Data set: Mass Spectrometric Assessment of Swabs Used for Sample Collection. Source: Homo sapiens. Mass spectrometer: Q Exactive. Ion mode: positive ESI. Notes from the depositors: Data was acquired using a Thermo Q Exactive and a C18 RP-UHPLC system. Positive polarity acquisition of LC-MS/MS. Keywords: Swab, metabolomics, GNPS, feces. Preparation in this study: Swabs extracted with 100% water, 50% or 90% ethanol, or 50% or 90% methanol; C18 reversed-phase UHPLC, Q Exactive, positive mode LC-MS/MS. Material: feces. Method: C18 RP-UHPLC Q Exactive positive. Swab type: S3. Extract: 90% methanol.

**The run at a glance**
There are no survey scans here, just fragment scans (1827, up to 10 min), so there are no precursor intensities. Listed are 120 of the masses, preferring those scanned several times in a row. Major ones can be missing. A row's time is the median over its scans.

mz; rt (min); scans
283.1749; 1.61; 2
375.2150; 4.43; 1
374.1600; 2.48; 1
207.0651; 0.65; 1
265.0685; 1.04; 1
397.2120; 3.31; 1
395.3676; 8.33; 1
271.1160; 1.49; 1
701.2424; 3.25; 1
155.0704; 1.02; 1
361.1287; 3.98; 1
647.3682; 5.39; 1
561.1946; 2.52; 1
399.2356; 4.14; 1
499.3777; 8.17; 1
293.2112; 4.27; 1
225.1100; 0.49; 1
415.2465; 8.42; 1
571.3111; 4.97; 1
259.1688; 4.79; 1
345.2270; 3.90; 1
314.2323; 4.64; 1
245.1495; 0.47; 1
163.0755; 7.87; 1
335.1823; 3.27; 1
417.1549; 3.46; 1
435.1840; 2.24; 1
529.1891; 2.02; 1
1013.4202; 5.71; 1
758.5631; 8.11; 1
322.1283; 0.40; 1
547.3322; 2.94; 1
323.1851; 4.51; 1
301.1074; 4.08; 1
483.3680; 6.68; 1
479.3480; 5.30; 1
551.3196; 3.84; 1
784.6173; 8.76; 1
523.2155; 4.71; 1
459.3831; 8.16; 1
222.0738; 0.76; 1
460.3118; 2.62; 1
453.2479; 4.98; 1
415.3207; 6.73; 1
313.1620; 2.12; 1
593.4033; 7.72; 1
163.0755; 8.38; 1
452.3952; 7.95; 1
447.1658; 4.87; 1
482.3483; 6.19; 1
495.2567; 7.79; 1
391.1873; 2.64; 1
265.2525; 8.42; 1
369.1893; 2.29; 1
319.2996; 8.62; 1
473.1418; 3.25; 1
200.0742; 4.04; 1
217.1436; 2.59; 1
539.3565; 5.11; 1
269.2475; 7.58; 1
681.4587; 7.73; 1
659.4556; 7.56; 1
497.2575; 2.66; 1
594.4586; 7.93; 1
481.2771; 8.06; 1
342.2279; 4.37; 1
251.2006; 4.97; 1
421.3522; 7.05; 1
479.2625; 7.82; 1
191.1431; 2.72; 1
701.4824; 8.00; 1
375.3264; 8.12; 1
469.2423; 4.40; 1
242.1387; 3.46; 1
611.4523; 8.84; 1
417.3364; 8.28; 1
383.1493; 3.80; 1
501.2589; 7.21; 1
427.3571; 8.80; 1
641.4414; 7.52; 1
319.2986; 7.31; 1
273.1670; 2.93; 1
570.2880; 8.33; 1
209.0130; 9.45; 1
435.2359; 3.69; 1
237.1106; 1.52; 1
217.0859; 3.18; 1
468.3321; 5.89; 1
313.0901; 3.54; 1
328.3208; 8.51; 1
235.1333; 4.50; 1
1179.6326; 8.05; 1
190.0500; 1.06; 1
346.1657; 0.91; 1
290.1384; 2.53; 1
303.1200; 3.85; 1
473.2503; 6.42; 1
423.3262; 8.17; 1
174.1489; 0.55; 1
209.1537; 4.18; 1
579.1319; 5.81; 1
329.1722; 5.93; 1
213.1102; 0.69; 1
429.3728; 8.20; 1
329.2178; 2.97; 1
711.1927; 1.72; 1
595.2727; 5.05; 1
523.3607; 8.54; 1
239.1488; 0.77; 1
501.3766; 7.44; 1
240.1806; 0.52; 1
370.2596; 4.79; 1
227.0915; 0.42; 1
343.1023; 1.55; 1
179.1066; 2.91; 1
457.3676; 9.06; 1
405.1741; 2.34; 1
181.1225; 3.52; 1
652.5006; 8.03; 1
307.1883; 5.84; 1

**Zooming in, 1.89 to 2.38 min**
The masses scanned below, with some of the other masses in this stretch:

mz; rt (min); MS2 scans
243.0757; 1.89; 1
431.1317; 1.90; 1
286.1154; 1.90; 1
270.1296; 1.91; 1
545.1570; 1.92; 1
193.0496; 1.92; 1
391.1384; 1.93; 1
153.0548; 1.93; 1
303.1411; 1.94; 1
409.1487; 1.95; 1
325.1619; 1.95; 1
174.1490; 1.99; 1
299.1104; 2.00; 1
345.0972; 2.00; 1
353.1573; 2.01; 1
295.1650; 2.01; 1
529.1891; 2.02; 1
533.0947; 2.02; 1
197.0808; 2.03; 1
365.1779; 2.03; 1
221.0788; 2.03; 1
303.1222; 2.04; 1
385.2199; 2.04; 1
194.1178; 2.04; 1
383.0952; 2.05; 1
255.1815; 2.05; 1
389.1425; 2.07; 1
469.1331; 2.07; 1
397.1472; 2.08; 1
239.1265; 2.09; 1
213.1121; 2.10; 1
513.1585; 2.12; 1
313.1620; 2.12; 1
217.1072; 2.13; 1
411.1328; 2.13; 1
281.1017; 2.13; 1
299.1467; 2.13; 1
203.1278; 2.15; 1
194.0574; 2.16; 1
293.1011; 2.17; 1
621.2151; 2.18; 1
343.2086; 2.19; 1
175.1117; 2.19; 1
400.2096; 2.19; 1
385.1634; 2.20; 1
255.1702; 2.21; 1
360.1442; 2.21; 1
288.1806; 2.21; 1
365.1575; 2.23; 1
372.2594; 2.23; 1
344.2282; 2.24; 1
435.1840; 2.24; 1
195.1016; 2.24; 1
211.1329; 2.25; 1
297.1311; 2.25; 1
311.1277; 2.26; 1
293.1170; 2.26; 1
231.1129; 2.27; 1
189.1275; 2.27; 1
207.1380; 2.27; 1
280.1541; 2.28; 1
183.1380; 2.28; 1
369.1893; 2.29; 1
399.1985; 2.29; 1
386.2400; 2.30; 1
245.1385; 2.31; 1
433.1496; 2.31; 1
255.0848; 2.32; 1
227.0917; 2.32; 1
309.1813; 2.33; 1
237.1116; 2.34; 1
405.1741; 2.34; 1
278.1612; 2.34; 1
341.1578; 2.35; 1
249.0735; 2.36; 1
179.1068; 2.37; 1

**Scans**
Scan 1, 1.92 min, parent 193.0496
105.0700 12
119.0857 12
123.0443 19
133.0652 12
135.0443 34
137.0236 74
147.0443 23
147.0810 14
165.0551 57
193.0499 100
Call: Ion formula C10H9O4+; adduct and structure open. May be an in-source fragment.
Peak assignments: m/z 105.0700 C8H9+ loss of C2O4; m/z 123.0443 C7H7O2+ loss of C3H2O2; m/z 135.0443 C8H7O2+ loss of C2H2O2; m/z 137.0236 C7H5O3+ loss of C3H4O; m/z 147.0443 C9H7O2+ loss of CH2O2; m/z 165.0551 C9H9O3+ loss of CO; m/z 193.0499 precursor

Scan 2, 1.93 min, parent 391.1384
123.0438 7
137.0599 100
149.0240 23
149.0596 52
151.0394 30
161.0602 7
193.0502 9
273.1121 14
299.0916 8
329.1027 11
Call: Ion formula probably C20H23O8+.
Peak assignments: m/z 123.0438 C7H7O2+; m/z 137.0599 C8H9O2+; m/z 149.0240 C8H5O3+; m/z 149.0596 C9H9O2+; m/z 151.0394 C8H7O3+; m/z 161.0602 C10H9O2+; m/z 193.0502 C10H9O4+; m/z 273.1121 C16H17O4+; m/z 299.0916 C17H15O5+ loss of C3H8O3; m/z 329.1027 C18H17O6+ loss of C2H6O2

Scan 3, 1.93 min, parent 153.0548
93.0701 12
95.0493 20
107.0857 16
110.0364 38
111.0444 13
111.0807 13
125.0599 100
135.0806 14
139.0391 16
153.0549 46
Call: Ion formula C8H9O3+; adduct and structure open.
Peak assignments: m/z 95.0493 C6H7O+ loss of C2H2O2; m/z 110.0364 C6H6O2+•; m/z 111.0444 C6H7O2+ loss of C2H2O; m/z 125.0599 C7H9O2+ loss of CO; m/z 139.0391 C7H7O3+ loss of CH2; m/z 153.0549 precursor

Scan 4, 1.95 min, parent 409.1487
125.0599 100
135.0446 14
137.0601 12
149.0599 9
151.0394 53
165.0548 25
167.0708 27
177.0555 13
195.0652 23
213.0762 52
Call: Ion C20H25O9+, likely [M+H]+ of C20H24O9; structure open.
Ranked candidates for C20H24O9 [M+H]+: COc1cc(C(=O)C(CO)Oc2ccc(C(O)C(O)CO)cc2OC)ccc1O (in silico) (0.08); COc1cc(C(O)C(CO)Oc2c(OC)cc(C(=O)CO)cc2OC)ccc1O (0.03); other (0.89)
Peak assignments: m/z 125.0599 C7H9O2+; m/z 135.0446 C8H7O2+; m/z 137.0601 C8H9O2+; m/z 149.0599 C9H9O2+; m/z 151.0394 C8H7O3+; m/z 165.0548 C9H9O3+; m/z 167.0708 C9H11O3+; m/z 177.0555 C10H9O3+; m/z 195.0652 C10H11O4+; m/z 213.0762 C10H13O5+

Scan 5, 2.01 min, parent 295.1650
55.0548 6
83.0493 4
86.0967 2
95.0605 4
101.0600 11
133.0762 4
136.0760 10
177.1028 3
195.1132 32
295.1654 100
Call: Ion formula C15H23N2O4+; adduct and structure open.
Peak assignments: m/z 55.0548 C4H7+; m/z 83.0493 C5H7O+; m/z 86.0967 C5H12N+; m/z 95.0605 C5H7N2+; m/z 101.0600 C5H9O2+; m/z 133.0762 C8H9N2+; m/z 136.0760 C8H10NO+; m/z 177.1028 C10H13N2O+; m/z 195.1132 C10H15N2O2+; m/z 295.1654 precursor

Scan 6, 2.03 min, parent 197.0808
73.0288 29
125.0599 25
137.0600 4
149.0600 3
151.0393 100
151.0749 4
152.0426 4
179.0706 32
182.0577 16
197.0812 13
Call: Ion formula C10H13O4+; adduct and structure open. Likely class: Organooxygen compounds.
Peak assignments: m/z 73.0288 C3H5O2+; m/z 125.0599 C7H9O2+ loss of C3H4O2; m/z 151.0393 C8H7O3+ loss of C2H6O; m/z 151.0749 C9H11O2+ loss of CH2O2; m/z 179.0706 C10H11O3+ loss of H2O; m/z 182.0577 C9H10O4+•; m/z 197.0812 precursor

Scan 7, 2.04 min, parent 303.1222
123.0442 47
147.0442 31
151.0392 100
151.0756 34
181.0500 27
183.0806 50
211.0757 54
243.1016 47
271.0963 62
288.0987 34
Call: Ion formula C17H19O5+; adduct and structure open.
Peak assignments: m/z 123.0442 C7H7O2+; m/z 147.0442 C9H7O2+; m/z 151.0392 C8H7O3+; m/z 151.0756 C9H11O2+; m/z 181.0500 C9H9O4+; m/z 183.0806 C13H11O+; m/z 211.0757 C14H11O2+ loss of C3H8O3; m/z 243.1016 C15H15O3+ loss of C2H4O2; m/z 271.0963 C16H15O4+ loss of CH4O; m/z 288.0987 C16H16O5+•

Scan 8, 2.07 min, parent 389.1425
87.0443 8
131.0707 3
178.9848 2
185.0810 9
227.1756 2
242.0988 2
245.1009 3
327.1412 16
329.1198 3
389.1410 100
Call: Ion C15H26NaO10+, likely [M+Na]+ of C15H26O10; structure open.
Ranked candidates for C15H26O10 [M+Na]+: CC(C)OC1OC(COC(=O)CC(C)(O)CC(=O)O)C(O)C(O)C1O (0.10); CC(C)OC1OC(CO)C(OC(=O)CC(C)(O)CC(=O)O)C(O)C1O (0.04); other (0.86)
Peak assignments: m/z 87.0443 C4H7O2+; m/z 131.0707 C6H11O3+; m/z 185.0810 C9H13O4+; m/z 245.1009 C9H18NaO6+; m/z 327.1412 C14H24NaO7+ loss of CH2O3; m/z 329.1198 C13H22NaO8+ loss of C2H4O2; m/z 389.1410 precursor

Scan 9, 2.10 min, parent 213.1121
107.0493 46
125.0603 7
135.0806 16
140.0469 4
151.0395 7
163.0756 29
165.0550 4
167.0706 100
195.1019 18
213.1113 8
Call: Ion formula C11H17O4+; adduct and structure open.
Peak assignments: m/z 107.0493 C7H7O+; m/z 125.0603 C7H9O2+ loss of C4H8O2; m/z 135.0806 C9H11O+ loss of C2H6O3; m/z 151.0395 C8H7O3+; m/z 163.0756 C10H11O2+; m/z 165.0550 C9H9O3+; m/z 167.0706 C9H11O3+ loss of C2H6O; m/z 195.1019 C11H15O3+ loss of H2O; m/z 213.1113 precursor

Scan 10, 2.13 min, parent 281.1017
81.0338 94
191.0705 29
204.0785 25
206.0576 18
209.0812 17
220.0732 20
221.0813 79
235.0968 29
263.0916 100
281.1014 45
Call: Ion formula C14H17O6+; adduct and structure open.
Peak assignments: m/z 81.0338 C5H5O+; m/z 191.0705 C11H11O3+ loss of C3H6O3; m/z 204.0785 C12H12O3+•; m/z 206.0576 C11H10O4+•; m/z 209.0812 C11H13O4+ loss of C3H4O2; m/z 220.0732 C12H12O4+•; m/z 221.0813 C12H13O4+ loss of C2H4O2; m/z 235.0968 C13H15O4+ loss of CH2O2; m/z 263.0916 C14H15O5+ loss of H2O; m/z 281.1014 precursor

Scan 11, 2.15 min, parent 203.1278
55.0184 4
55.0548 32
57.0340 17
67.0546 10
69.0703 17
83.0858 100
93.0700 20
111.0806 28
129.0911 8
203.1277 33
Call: Ion formula C10H19O4+; adduct and structure open.
Ranked candidates: O=C(CCCCCCO)OCC(O)CO as [M+H-H2O]+ (in silico) (0.11); 2,3-dihydroxypropyl hept-4-enoate, CCC=CCCC(=O)OCC(O)CO as [M+H]+ (0.04); other (0.85)
Peak assignments: m/z 55.0548 C4H7+; m/z 57.0340 C3H5O+; m/z 67.0546 C5H7+; m/z 69.0703 C5H9+; m/z 83.0858 C6H11+; m/z 93.0700 C7H9+; m/z 111.0806 C7H11O+ loss of C3H8O3; m/z 129.0911 C7H13O2+ loss of C3H6O2; m/z 203.1277 precursor

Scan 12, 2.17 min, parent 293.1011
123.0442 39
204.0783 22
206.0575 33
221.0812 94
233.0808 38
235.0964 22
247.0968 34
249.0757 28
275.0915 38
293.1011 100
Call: Ion C15H17O6+; neutral C15H16O6, RDBE 8; structure open.
Peak assignments: m/z 123.0442 C7H7O2+; m/z 204.0783 C12H12O3+•; m/z 206.0575 C11H10O4+•; m/z 221.0812 C12H13O4+ loss of C3H4O2; m/z 233.0808 C13H13O4+ loss of C2H4O2; m/z 235.0964 C13H15O4+ loss of C2H2O2; m/z 247.0968 C14H15O4+ loss of CH2O2; m/z 249.0757 C13H13O5+ loss of C2H4O; m/z 275.0915 C15H15O5+ loss of H2O; m/z 293.1011 precursor

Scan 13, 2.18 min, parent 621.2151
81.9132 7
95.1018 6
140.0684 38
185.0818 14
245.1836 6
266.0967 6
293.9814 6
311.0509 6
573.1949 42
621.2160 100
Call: Ion formula probably C28H38NaO14+. A better scan would help confirm this.

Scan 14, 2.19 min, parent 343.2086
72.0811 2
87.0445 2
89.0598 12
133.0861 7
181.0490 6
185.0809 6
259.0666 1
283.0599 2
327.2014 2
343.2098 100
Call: Ion formula probably C14H27N6O4+. The call may need more than this one scan.
Ranked candidates for C14H26N6O4 [M+H]+: alanylprolylarginine, CC(N)C(=O)N1CCCC1C(=O)NC(CCCN=C(N)N)C(=O)O (0.25); other (0.75)
Peak assignments: m/z 72.0811 C4H10N+; m/z 87.0445 C4H7O2+; m/z 181.0490 C9H9O4+; m/z 185.0809 C9H13O4+; m/z 343.2098 precursor

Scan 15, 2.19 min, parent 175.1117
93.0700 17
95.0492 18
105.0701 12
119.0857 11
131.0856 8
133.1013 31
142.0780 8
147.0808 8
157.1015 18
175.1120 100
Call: Ion formula C12H15O+; adduct and structure open.
Peak assignments: m/z 93.0700 C7H9+ loss of C5H6O; m/z 95.0492 C6H7O+ loss of C6H8; m/z 105.0701 C8H9+ loss of C4H6O; m/z 119.0857 C9H11+ loss of C3H4O; m/z 131.0856 C10H11+ loss of C2H4O; m/z 142.0780 C11H10+•; m/z 147.0808 C10H11O+ loss of C2H4; m/z 157.1015 C12H13+ loss of H2O; m/z 175.1120 precursor

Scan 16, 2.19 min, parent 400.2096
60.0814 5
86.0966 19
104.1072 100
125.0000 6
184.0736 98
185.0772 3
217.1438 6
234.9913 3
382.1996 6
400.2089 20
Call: A weak lead: LPC 8:0;O, C16H34NO8P, [M+H]+.
Peak assignments: m/z 60.0814 C3H10N+; m/z 86.0966 C5H12N+; m/z 104.1072 C5H14NO+; m/z 125.0000 C2H6O4P+; m/z 184.0736 C5H15NO4P+; m/z 217.1438 C11H21O4+; m/z 382.1996 C16H33NO7P+ loss of H2O; m/z 400.2089 precursor

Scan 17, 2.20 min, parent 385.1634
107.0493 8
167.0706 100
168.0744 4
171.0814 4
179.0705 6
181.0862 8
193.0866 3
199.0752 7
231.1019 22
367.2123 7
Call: Ion C22H25O6+, likely [M+H]+ of C22H24O6; structure open.
Peak assignments: m/z 107.0493 C7H7O+; m/z 167.0706 C9H11O3+; m/z 171.0814 C12H11O+; m/z 179.0705 C10H11O3+; m/z 181.0862 C10H13O3+; m/z 199.0752 C13H11O2+; m/z 231.1019 C14H15O3+

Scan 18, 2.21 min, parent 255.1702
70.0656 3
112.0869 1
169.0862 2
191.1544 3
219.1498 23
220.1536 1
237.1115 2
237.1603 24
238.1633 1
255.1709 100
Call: Ion formula C13H23N2O3+; adduct and structure open.
Peak assignments: m/z 70.0656 C4H8N+; m/z 169.0862 C9H13O3+ loss of C4H10N2; m/z 191.1544 C12H19N2+ loss of CH2O2 + H2O; m/z 219.1498 C13H19N2O+ loss of 2 H2O; m/z 237.1603 C13H21N2O2+ loss of H2O; m/z 255.1709 precursor

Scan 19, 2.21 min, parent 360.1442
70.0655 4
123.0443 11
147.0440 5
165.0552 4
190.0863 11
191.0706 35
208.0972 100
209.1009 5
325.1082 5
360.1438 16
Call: Ion formula C19H22NO6+; adduct and structure open.
Peak assignments: m/z 123.0443 C7H7O2+; m/z 147.0440 C9H7O2+; m/z 190.0863 C11H12NO2+; m/z 191.0706 C11H11O3+; m/z 208.0972 C11H14NO3+; m/z 325.1082 C19H17O5+ loss of H2O + NH3; m/z 360.1438 precursor

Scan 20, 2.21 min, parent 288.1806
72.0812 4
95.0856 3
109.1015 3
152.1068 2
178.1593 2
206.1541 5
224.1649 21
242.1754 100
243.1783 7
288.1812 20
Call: Ion C14H26NO5+, likely [M+H]+ of C14H25NO5; structure open.
Peak assignments: m/z 206.1541 C13H20NO+; m/z 224.1649 C13H22NO2+ loss of CH2O2 + H2O; m/z 242.1754 C13H24NO3+ loss of CH2O2; m/z 288.1812 precursor

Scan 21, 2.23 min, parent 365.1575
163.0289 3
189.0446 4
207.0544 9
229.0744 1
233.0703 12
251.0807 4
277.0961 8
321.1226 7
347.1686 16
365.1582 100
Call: Ion formula C14H30KO8+; adduct and structure open. Another ion of the same compound would help confirm this.

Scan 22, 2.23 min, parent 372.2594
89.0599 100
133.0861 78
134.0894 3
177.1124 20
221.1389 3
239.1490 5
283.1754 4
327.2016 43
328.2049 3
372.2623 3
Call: Ion C16H38NO8+, likely [M+NH4]+ of C16H34O8; structure open. Likely class: Organooxygen compounds.
Ranked candidates for C16H34O8 [M+NH4]+: CCOCCOCCOCCOCCOCCOCCOCCO (0.20); other (0.80)
Peak assignments: m/z 89.0599 C4H9O2+; m/z 177.1124 C8H17O4+; m/z 239.1490 C10H23O6+; m/z 327.2016 C14H31O8+ loss of C2H7N; m/z 372.2623 precursor

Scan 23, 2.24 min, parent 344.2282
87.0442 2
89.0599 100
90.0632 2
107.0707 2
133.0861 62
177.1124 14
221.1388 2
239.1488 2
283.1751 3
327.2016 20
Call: C14H30O8, seen as [M+NH4]+; assigned to heptaethylene glycol, OCCOCCOCCOCCOCCOCCOCCO.
Ranked candidates for C14H30O8 [M+NH4]+: heptaethylene glycol, OCCOCCOCCOCCOCCOCCOCCO (0.96); other (0.04)
Peak assignments: m/z 89.0599 C4H9O2+ (piece *CCOCCO); m/z 177.1124 C8H17O4+ (piece *CCOCCOCCOCCO); m/z 327.2016 C14H31O8+ loss of NH3

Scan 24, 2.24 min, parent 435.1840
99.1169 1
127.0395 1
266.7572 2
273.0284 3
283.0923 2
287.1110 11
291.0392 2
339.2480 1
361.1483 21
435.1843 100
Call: Ion formula probably C17H32NaO11+. Another ion of the same compound would help confirm this.
Peak assignments: m/z 99.1169 C7H15+; m/z 127.0395 C6H7O3+; m/z 287.1110 C11H20NaO7+; m/z 435.1843 precursor

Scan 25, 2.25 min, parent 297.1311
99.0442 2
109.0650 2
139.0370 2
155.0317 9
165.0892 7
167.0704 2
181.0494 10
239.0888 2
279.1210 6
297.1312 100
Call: Losses from the precursor: H2O to 279.1210, C5H8O4 to 165.0892. By mass alone: 109.0650 C7H9O+, 99.0442 C5H7O2+.

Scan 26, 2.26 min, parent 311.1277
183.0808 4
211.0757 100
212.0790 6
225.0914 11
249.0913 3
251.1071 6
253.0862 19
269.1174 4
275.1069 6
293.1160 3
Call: Ion formula C19H19O4+; adduct and structure open.
Peak assignments: m/z 183.0808 C13H11O+; m/z 211.0757 C14H11O2+; m/z 225.0914 C15H13O2+ loss of C4H6O2; m/z 251.1071 C17H15O2+ loss of C2H4O2; m/z 253.0862 C16H13O3+ loss of C3H6O; m/z 269.1174 C17H17O3+ loss of C2H2O; m/z 275.1069 C19H15O2+ loss of 2 H2O

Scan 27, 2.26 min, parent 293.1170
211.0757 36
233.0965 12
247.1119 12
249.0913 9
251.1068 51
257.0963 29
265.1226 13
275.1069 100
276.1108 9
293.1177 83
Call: Ion formula C19H17O3+; adduct and structure open.
Peak assignments: m/z 211.0757 C14H11O2+ loss of C5H6O; m/z 233.0965 C17H13O+ loss of C2H4O2; m/z 247.1119 C18H15O+ loss of CH2O2; m/z 249.0913 C17H13O2+ loss of C2H4O; m/z 251.1068 C17H15O2+ loss of C2H2O; m/z 257.0963 C19H13O+ loss of 2 H2O; m/z 265.1226 C18H17O2+ loss of CO; m/z 275.1069 C19H15O2+ loss of H2O; m/z 293.1177 precursor

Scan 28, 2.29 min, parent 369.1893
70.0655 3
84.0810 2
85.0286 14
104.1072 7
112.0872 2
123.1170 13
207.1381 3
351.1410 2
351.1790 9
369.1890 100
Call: Candidate ion formulas, none certain: C13H30N4O6P+, score 0.23. Losses from the precursor: H2O to 351.1790, C6H10O5 to 207.1381. By mass alone: 123.1170 C9H15+, 112.0872 C5H10N3+, 104.1072 C5H14NO+, 85.0286 C4H5O2+, 84.0810 C5H10N+, 70.0655 C4H8N+. Commonly read as 104.1072 (choline), 70.0655 (proline immonium), though other structures fit.

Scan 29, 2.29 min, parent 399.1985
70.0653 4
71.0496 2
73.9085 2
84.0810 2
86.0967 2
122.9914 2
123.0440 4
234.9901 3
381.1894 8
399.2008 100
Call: Losses from the precursor: H2O to 381.1894. By mass alone: 123.0440 C7H7O2+, 86.0967 C5H12N+, 84.0810 C5H10N+, 71.0496 C4H7O+, 70.0653 C4H8N+. Commonly read as 86.0967 (leucine or isoleucine immonium), 84.0810 (lysine or pipecolate immonium), 70.0653 (proline immonium), though other structures fit.

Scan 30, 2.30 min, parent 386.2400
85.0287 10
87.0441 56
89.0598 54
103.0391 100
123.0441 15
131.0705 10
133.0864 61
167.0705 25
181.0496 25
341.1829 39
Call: Ion C16H36NO9+, likely [M+NH4]+ of C16H32O9; structure open.
Ranked candidates for C16H32O9 [M+NH4]+: CCOC(=O)COCCOCCOCCOCCOCCOCCO (0.15); other (0.85)
Peak assignments: m/z 85.0287 C4H5O2+; m/z 87.0441 C4H7O2+; m/z 89.0598 C4H9O2+; m/z 103.0391 C4H7O3+; m/z 123.0441 C7H7O2+; m/z 131.0705 C6H11O3+; m/z 167.0705 C9H11O3+; m/z 181.0496 C9H9O4+

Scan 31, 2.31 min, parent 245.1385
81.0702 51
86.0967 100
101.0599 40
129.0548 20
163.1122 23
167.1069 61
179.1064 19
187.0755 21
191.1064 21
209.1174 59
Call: Losses from the precursor: 2 H2O to 209.1174, 3 H2O to 191.1064. By mass alone: 129.0548 C6H9O3+, 101.0599 C5H9O2+, 86.0967 C5H12N+, 81.0702 C6H9+. Commonly read as 86.0967 (leucine or isoleucine immonium), though other structures fit.

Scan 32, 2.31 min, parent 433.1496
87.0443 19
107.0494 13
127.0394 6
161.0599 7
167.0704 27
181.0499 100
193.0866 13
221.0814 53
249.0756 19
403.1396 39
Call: Ion C22H25O9+, likely [M+H]+ of C22H24O9; structure open.
Ranked candidates for C22H24O9 [M+H]+: C=C(C(=O)c1cc(OC)c(O)c(OC)c1)C(CO)C(=O)c1cc(OC)c(O)c(OC)c1 (0.18); COc1cc(C2OC(=O)C3C(c4cc(OC)c(O)c(OC)c4)OCC23)cc(OC)c1O (in silico) (0.09); other (0.73)
Peak assignments: m/z 87.0443 C4H7O2+; m/z 107.0494 C7H7O+; m/z 127.0394 C6H7O3+; m/z 161.0599 C10H9O2+; m/z 167.0704 C9H11O3+; m/z 181.0499 C9H9O4+; m/z 193.0866 C11H13O3+; m/z 221.0814 C12H13O4+; m/z 249.0756 C13H13O5+; m/z 403.1396 C21H23O8+ loss of CH2O

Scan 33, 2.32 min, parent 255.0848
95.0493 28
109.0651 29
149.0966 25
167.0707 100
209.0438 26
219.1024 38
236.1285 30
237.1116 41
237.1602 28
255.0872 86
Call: Losses from the precursor: C2H6O to 209.0438. By mass alone: 109.0651 C7H9O+, 95.0493 C6H7O+.

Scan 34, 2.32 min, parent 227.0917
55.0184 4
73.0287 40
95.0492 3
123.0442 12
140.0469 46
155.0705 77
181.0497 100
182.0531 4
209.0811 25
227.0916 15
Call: Likely COc1cc(C(=O)CCO)cc(OC)c1O (C11H14O5, [M+H]+). Likely class: Organooxygen compounds.
Ranked candidates for C11H14O5 [M+H]+: COc1cc(C(=O)CCO)cc(OC)c1O (0.73); other (0.27)
Peak assignments: m/z 73.0287 C3H5O2+; m/z 123.0442 C7H7O2+; m/z 140.0469 C7H8O3+•; m/z 155.0705 C8H11O3+ (piece *c1cc(OC)c(O)c(OC)c1); m/z 181.0497 C9H9O4+ loss of C2H6O; m/z 209.0811 C11H13O4+ loss of H2O; m/z 227.0916 precursor

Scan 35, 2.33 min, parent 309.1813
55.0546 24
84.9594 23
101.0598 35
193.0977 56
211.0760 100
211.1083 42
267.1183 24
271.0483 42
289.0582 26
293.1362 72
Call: Ion formula probably C16H25N2O4+. A better scan would help confirm this. Some main peaks are unassigned, so the spectrum may be mixed.

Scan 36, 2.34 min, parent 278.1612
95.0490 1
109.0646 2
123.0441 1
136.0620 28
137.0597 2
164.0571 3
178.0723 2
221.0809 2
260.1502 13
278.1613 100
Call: Ion formula probably C13H20N5O2+.
Ranked candidates for C13H19N5O2 [M+H]+: CCCC=CC(O)C(CO)n1cnc2c(N)ncnc21 (in silico) (0.11); other (0.89)
Peak assignments: m/z 109.0646 C7H9O+; m/z 136.0620 C5H6N5+; m/z 137.0597 C8H9O2+; m/z 164.0571 C6H6N5O+; m/z 178.0723 C7H8N5O+; m/z 260.1502 C13H18N5O+ loss of H2O; m/z 278.1613 precursor

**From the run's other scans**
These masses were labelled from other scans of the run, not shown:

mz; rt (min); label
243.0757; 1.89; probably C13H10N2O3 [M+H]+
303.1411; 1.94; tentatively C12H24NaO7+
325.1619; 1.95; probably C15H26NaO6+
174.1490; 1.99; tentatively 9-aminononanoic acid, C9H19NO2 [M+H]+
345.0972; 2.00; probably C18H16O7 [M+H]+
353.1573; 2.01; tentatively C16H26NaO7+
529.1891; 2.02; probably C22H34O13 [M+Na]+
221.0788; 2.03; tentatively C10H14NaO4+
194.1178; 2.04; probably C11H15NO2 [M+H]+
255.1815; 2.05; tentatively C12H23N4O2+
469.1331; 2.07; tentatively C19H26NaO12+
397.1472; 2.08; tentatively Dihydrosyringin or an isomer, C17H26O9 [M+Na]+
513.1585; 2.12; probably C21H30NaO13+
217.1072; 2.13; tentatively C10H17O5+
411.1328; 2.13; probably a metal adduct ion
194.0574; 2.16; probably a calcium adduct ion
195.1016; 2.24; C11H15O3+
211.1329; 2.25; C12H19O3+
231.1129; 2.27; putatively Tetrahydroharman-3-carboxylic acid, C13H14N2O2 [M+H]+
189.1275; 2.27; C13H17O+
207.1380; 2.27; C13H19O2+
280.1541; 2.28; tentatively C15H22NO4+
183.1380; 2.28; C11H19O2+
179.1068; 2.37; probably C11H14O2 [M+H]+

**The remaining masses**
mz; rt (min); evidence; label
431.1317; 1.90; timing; probably [M+Na]+ of the molecule that gives 409.1487 (C20H24O9)
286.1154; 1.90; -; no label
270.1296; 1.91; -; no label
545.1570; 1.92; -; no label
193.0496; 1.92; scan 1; C10H9O4+
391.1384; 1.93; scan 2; tentatively C20H23O8+
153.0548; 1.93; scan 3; C8H9O3+
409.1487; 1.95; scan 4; probably C20H24O9 [M+H]+
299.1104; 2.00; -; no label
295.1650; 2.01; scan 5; C15H23N2O4+
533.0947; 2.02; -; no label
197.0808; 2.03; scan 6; C10H13O4+
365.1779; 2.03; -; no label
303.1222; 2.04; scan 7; C17H19O5+
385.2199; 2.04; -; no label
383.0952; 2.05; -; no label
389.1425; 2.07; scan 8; probably C15H26O10 [M+Na]+
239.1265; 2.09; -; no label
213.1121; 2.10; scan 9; C11H17O4+
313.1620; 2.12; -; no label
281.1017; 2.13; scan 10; C14H17O6+
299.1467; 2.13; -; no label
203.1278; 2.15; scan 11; C10H19O4+
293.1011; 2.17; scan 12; C15H17O6+
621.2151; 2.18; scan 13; tentatively C28H38NaO14+
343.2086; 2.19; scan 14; tentatively C14H27N6O4+
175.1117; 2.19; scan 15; C12H15O+
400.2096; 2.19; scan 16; tentatively LPC 8:0;O, C16H34NO8P [M+H]+
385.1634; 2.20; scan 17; probably C22H24O6 [M+H]+
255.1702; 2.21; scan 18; C13H23N2O3+
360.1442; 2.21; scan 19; C19H22NO6+
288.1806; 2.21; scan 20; probably C14H25NO5 [M+H]+
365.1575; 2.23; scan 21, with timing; probably [M+K]+ of the molecule that gives 344.2282 (heptaethylene glycol), usually a lab contaminant
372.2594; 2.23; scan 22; probably C16H34O8 [M+NH4]+
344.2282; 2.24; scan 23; heptaethylene glycol, C14H30O8 [M+NH4]+, usually a lab contaminant
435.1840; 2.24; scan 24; tentatively C17H32NaO11+
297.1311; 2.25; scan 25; no label
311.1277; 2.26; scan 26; C19H19O4+
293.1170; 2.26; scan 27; C19H17O3+
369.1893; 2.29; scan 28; no label
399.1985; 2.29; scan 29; no label
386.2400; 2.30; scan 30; probably C16H32O9 [M+NH4]+
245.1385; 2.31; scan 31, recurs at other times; no label (perhaps background, or a peak's tail)
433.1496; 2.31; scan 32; probably C22H24O9 [M+H]+
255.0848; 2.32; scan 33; no label
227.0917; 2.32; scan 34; likely COc1cc(C(=O)CCO)cc(OC)c1O, C11H14O5 [M+H]+
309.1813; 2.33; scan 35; tentatively C16H25N2O4+ (the spectrum may be mixed)
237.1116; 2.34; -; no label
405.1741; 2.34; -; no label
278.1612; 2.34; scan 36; tentatively C13H20N5O2+
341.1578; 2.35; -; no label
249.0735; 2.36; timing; probably [M+Na]+ of the molecule that gives 227.0917 (likely COc1cc(C(=O)CCO)cc(OC)c1O)

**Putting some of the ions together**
- At 1.95 min, 2 masses probably come from one molecule, C20H24O9: 409.1487 [M+H]+ and 431.1317 [M+Na]+.
- At 2.24 min, 2 masses probably come from one molecule, heptaethylene glycol (C14H30O8), usually a lab contaminant: 344.2282 [M+NH4]+ and 365.1575 [M+K]+.
- At 2.32 min, 2 masses probably come from one molecule, likely COc1cc(C(=O)CCO)cc(OC)c1O (C11H14O5): 227.0917 [M+H]+ and 249.0735 [M+Na]+.